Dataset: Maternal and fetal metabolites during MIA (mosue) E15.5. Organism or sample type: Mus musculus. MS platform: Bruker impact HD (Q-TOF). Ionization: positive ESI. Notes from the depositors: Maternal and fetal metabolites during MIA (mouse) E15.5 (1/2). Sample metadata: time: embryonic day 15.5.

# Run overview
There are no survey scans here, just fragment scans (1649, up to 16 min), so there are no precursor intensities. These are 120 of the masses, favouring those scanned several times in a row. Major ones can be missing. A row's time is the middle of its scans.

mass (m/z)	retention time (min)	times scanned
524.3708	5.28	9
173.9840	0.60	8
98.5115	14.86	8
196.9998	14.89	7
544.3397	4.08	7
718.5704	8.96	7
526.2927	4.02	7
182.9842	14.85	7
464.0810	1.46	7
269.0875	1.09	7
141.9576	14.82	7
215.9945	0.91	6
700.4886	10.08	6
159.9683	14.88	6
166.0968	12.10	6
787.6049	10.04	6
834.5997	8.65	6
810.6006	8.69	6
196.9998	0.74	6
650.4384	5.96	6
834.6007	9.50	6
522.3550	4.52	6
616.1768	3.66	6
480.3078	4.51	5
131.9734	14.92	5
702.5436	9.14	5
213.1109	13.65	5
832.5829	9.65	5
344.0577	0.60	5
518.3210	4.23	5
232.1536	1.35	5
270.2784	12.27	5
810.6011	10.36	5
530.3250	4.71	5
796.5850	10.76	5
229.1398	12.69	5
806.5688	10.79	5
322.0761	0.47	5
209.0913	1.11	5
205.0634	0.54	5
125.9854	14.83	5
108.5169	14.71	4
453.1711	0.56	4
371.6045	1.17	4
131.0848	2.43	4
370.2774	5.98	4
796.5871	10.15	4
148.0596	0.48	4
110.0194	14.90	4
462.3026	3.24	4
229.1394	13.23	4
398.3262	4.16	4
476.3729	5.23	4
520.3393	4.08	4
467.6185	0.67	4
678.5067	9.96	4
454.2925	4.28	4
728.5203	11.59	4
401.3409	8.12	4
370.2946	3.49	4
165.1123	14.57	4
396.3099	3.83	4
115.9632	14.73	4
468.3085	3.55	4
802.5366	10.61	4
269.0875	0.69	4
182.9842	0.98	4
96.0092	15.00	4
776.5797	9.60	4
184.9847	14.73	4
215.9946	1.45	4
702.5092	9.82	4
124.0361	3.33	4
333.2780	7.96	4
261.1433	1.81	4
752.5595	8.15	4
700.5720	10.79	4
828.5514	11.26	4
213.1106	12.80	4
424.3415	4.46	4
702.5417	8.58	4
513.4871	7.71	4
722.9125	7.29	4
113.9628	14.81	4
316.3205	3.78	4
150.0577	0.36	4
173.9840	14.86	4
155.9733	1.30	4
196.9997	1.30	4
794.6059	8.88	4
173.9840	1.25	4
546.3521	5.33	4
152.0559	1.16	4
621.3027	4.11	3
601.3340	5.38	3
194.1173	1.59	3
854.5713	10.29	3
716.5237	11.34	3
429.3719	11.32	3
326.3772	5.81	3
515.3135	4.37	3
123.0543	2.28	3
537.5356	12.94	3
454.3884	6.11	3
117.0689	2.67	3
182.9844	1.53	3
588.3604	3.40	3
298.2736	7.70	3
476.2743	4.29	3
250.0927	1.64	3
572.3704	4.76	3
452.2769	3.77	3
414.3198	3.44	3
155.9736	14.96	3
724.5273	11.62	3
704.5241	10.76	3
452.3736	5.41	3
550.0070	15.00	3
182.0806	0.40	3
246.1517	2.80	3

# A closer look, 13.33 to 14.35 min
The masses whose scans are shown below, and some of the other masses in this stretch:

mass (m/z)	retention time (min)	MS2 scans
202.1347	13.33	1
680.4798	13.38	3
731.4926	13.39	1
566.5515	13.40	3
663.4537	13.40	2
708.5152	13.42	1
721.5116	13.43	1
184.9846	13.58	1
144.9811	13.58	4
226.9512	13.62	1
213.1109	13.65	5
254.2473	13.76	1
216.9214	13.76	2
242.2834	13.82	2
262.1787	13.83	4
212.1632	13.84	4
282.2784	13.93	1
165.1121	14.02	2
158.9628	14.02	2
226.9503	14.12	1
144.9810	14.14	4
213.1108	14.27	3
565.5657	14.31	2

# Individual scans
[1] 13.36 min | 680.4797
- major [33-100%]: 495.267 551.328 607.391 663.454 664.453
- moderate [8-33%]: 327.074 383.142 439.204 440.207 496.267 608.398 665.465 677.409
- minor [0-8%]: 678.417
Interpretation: Tris(2,4-di-tert-butylphenyl)phosphate, CC(C)(C)c1ccc(OP(=O)(Oc2ccc(C(C)(C)C)cc2C(C)(C)C)Oc2ccc(C(C)(C)C)cc2C(C)(C)C)c(C(C)(C)C)c1 or a close isomer (C42H63O4P, [M+NH4]+). Class: Organic phosphoric acids and derivatives.
Peak assignments:
- 327.074 C18H16O4P+
- 551.328 C34H48O4P+
- 607.391 C38H56O4P+ (loss of C4H11N)
- 608.398 C38H57O4P+•
- 663.454 C42H64O4P+ (loss of NH3)
Chance of each structure for C42H63O4P [M+NH4]+:
- Tris(2,4-di-tert-butylphenyl)phosphate, CC(C)(C)c1ccc(OP(=O)(Oc2ccc(C(C)(C)C)cc2C(C)(C)C)Oc2ccc(C(C)(C)C)cc2C(C)(C)C)c(C(C)(C)C)c1: 0.42
- something else: 0.58

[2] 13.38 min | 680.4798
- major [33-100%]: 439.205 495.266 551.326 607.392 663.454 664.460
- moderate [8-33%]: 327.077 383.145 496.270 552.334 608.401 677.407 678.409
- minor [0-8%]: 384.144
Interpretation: [M+NH4]+ of C42H63O4P; probably Tris(2,4-di-tert-butylphenyl)phosphate, CC(C)(C)c1ccc(OP(=O)(Oc2ccc(C(C)(C)C)cc2C(C)(C)C)Oc2ccc(C(C)(C)C)cc2C(C)(C)C)c(C(C)(C)C)c1 or a near isomer.
Peak assignments:
- 495.266 C30H40O4P+
- 551.326 C34H48O4P+
- 552.334 C34H49O4P+•
- 607.392 C38H56O4P+ (loss of C4H11N)
- 663.454 C42H64O4P+ (loss of NH3)
- 664.460 C42H65O4P+•
Chance of each structure for C42H63O4P [M+NH4]+:
- Tris(2,4-di-tert-butylphenyl)phosphate, CC(C)(C)c1ccc(OP(=O)(Oc2ccc(C(C)(C)C)cc2C(C)(C)C)Oc2ccc(C(C)(C)C)cc2C(C)(C)C)c(C(C)(C)C)c1: 0.40
- something else: 0.60

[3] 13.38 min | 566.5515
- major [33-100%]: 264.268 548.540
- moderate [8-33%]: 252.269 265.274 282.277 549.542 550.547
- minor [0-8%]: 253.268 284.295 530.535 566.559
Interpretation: Cer 18:1;O2/18:0, C36H71NO3, [M+H]+; ceramide by its class-specific fragments.
Peak assignments:
- 252.269 C17H34N+
- 264.268 C18H34N+
- 282.277 C18H36NO+
- 548.540 C36H70NO2+ (loss of H2O)

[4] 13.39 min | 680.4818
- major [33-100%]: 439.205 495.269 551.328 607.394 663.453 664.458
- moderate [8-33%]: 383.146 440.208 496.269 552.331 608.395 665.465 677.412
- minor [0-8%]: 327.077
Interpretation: [M+NH4]+ of C42H63O4P; probably Tris(2,4-di-tert-butylphenyl)phosphate, CC(C)(C)c1ccc(OP(=O)(Oc2ccc(C(C)(C)C)cc2C(C)(C)C)Oc2ccc(C(C)(C)C)cc2C(C)(C)C)c(C(C)(C)C)c1 or a near isomer.
Peak assignments:
- 496.269 C30H41O4P+•
- 551.328 C34H48O4P+
- 663.453 C42H64O4P+ (loss of NH3)
Chance of each structure for C42H63O4P [M+NH4]+:
- Tris(2,4-di-tert-butylphenyl)phosphate, CC(C)(C)c1ccc(OP(=O)(Oc2ccc(C(C)(C)C)cc2C(C)(C)C)Oc2ccc(C(C)(C)C)cc2C(C)(C)C)c(C(C)(C)C)c1: 0.39
- something else: 0.61

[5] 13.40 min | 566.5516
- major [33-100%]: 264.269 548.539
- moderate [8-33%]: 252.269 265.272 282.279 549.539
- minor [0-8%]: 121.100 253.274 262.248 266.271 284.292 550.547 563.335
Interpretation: Level 3: Cer 18:1;O2/18:0 | C36H71NO3 | [M+H]+. Double-bond positions are not determined.
Peak assignments:
- 252.269 C17H34N+
- 264.269 C18H34N+
- 282.279 C18H36NO+
- 548.539 C36H70NO2+ (loss of H2O)

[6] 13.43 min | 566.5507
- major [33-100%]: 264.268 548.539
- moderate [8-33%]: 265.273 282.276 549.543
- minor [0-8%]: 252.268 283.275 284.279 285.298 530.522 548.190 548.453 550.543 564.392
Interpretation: [M+H]+ of Cer 18:1;O2/18:0, C36H71NO3 (rule-based lipid annotation).
Peak assignments:
- 252.268 C17H34N+
- 264.268 C18H34N+
- 282.276 C18H36NO+
- 548.539 C36H70NO2+ (loss of H2O)

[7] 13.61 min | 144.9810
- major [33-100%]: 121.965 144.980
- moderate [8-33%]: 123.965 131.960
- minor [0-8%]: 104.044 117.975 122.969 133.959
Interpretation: Reads as inorganic or metal-containing ion.

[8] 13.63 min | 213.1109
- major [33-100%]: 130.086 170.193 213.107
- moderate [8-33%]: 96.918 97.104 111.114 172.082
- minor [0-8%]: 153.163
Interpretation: No annotation.

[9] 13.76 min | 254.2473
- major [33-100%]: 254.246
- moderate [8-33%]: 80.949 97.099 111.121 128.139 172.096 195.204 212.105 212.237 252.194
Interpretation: Tentative composition C16H32NO+.

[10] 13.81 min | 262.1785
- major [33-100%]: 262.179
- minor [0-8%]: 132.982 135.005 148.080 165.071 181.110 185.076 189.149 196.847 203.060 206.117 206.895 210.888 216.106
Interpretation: Tentative composition C16H24NO2+. This scan alone may not settle the call.

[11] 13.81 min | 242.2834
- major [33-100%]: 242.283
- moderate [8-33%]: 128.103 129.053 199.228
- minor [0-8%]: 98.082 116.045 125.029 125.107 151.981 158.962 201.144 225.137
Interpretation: Ion formula C16H36N+; adduct and structure open.

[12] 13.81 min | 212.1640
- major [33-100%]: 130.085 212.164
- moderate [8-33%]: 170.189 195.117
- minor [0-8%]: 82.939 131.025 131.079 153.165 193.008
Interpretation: Likely formula C12H21NO2 ([M+H]+, ion C12H22NO2+). This scan alone may not settle the call.
Peak assignments:
- 130.085 C6H12NO2+ (loss of C6H10)
- 212.164 precursor
Chance of each structure for C12H21NO2 [M+H]+:
- 1-(cyclohexylamino)cyclopentane-1-carboxylic acid, O=C(O)C1(NC2CCCCC2)CCCC1: 0.13
- cyclohexyl piperidine-2-carboxylate, O=C(OC1CCCCC1)C1CCCCN1: 0.04
- cyclohexyl piperidine-1-carboxylate, O=C(OC1CCCCC1)N1CCCCC1: 0.03
- something else: 0.80

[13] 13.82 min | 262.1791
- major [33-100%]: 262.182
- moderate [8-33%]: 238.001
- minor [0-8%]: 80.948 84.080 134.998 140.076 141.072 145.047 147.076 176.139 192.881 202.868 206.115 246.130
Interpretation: Losses from the precursor: C4H8 to 206.115. By mass alone: 84.080 C5H10N+. Possible markers: 84.080 (lysine or pipecolate immonium).

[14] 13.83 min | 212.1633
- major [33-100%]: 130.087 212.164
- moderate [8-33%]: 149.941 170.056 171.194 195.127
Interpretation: Ion formula C12H22NO2+; adduct and structure open. This scan alone may not settle the call.

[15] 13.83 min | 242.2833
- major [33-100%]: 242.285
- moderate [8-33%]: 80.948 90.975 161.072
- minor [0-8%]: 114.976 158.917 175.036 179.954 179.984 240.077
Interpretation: Tentative composition C16H36N+.

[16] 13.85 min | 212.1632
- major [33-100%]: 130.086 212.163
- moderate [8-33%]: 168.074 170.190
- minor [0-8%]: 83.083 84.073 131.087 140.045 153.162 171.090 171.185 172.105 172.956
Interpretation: Likely formula C12H21NO2 ([M+H]+, ion C12H22NO2+). This scan alone may not settle the call.
Peak assignments:
- 130.086 C6H12NO2+ (loss of C6H10)
- 153.162 C11H21+ (loss of CHNO2)
- 212.163 precursor

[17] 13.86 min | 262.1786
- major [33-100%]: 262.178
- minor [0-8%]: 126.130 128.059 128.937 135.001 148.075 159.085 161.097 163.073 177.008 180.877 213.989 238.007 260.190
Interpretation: Tentative composition C16H24NO2+. This scan alone may not settle the call.

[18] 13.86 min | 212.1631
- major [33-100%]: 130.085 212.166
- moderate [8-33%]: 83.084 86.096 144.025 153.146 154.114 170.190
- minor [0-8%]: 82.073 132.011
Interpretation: By mass alone: 86.096 C5H12N+. Candidate ion formulas, none certain: C12H22NO2+ 0.26.

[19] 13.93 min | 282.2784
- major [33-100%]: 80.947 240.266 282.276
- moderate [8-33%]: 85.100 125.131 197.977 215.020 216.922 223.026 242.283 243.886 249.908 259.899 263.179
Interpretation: Tentative composition C18H36NO+. Much of the strong signal is not assigned to this ion.

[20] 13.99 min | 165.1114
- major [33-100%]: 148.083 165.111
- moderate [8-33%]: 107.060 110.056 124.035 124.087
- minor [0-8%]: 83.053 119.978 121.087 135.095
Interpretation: Losses from the precursor: NH3 to 148.083. By mass alone: 107.060 C6H7N2+.

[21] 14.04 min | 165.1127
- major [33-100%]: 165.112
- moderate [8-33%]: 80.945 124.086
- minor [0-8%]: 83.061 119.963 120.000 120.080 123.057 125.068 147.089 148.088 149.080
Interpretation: Tentative composition C8H13N4+.

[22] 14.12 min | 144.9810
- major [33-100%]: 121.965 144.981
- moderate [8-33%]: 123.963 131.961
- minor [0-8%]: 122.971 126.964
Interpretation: Reads as inorganic or metal-containing ion.

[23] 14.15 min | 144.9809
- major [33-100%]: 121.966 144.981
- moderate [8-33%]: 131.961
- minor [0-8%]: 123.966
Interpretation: Reads as inorganic or metal-containing ion.

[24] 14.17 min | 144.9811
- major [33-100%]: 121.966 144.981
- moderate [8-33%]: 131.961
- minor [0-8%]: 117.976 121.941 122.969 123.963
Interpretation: Reads as inorganic or metal-containing ion.

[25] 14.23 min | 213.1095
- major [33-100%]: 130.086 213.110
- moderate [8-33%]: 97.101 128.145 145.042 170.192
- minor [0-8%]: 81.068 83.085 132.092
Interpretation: By mass alone: 97.101 C7H13+, 83.085 C6H11+.

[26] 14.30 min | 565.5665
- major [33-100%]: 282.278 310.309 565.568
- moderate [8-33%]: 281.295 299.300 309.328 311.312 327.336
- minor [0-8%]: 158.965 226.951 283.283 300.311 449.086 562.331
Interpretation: [M+H]+ of C36H72N2O2; probably N-[2-(hexadecanoylamino)ethyl]octadecanamide, CCCCCCCCCCCCCCCCCC(=O)NCCNC(=O)CCCCCCCCCCCCCCC or a near isomer. Class: Fatty Acyls. This scan alone may not settle the call.
Peak assignments:
- 281.295 C18H37N2+
- 282.278 C18H36NO+
- 310.309 C20H40NO+
- 327.336 C20H43N2O+
- 565.568 precursor

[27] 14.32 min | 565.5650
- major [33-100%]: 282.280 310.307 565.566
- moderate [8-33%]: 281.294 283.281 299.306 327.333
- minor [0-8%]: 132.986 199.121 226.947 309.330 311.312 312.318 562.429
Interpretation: [M+H]+ of C36H72N2O2; probably N-[2-(hexadecanoylamino)ethyl]octadecanamide, CCCCCCCCCCCCCCCCCC(=O)NCCNC(=O)CCCCCCCCCCCCCCC or a near isomer. Class: Fatty Acyls. This scan alone may not settle the call.
Peak assignments:
- 281.294 C18H37N2+
- 310.307 C20H40NO+
- 327.333 C20H43N2O+
- 565.566 precursor

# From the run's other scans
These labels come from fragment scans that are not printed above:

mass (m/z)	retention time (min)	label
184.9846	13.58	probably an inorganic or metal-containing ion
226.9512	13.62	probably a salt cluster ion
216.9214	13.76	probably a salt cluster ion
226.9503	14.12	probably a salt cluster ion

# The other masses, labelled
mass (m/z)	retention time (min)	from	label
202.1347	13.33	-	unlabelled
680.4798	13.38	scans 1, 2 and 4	Tris(2,4-di-tert-butylphenyl)phosphate or an isomer, C42H63O4P [M+NH4]+, usually a lab contaminant
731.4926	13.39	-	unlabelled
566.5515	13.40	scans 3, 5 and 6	Cer 18:1;O2/18:0, C36H71NO3 [M+H]+
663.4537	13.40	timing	probably [M+H]+ of the molecule that gives 680.4798 (Tris(2,4-di-tert-butylphenyl)phosphate or an isomer), usually a lab contaminant
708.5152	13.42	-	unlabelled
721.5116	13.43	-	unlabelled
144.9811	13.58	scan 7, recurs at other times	probably an inorganic or metal-containing ion (perhaps background, or a peak's tail)
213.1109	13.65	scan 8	unlabelled
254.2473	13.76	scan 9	tentatively C16H32NO+
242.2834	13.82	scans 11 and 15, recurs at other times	probably C16H36N+ (perhaps background, or a peak's tail)
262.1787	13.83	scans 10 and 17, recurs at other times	tentatively C16H24NO2+ (perhaps background, or a peak's tail)
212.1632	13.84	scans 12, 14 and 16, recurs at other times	probably C12H21NO2 [M+H]+ (perhaps background, or a peak's tail)
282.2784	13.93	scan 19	tentatively C18H36NO+ (the spectrum may be mixed)
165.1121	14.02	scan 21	tentatively C8H13N4+
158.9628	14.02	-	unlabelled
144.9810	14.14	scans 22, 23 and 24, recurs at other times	probably an inorganic or metal-containing ion (perhaps background, or a peak's tail)
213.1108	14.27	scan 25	unlabelled
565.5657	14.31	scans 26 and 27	likely N-[2-(hexadecanoylamino)ethyl]octadecanamide or an isomer, C36H72N2O2 [M+H]+, usually a lab contaminant

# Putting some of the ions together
- At 13.38 min, 2 masses probably come from one molecule, Tris(2,4-di-tert-butylphenyl)phosphate or an isomer (C42H63O4P), usually a lab contaminant: 680.4798 [M+NH4]+ and 663.4537 [M+H]+.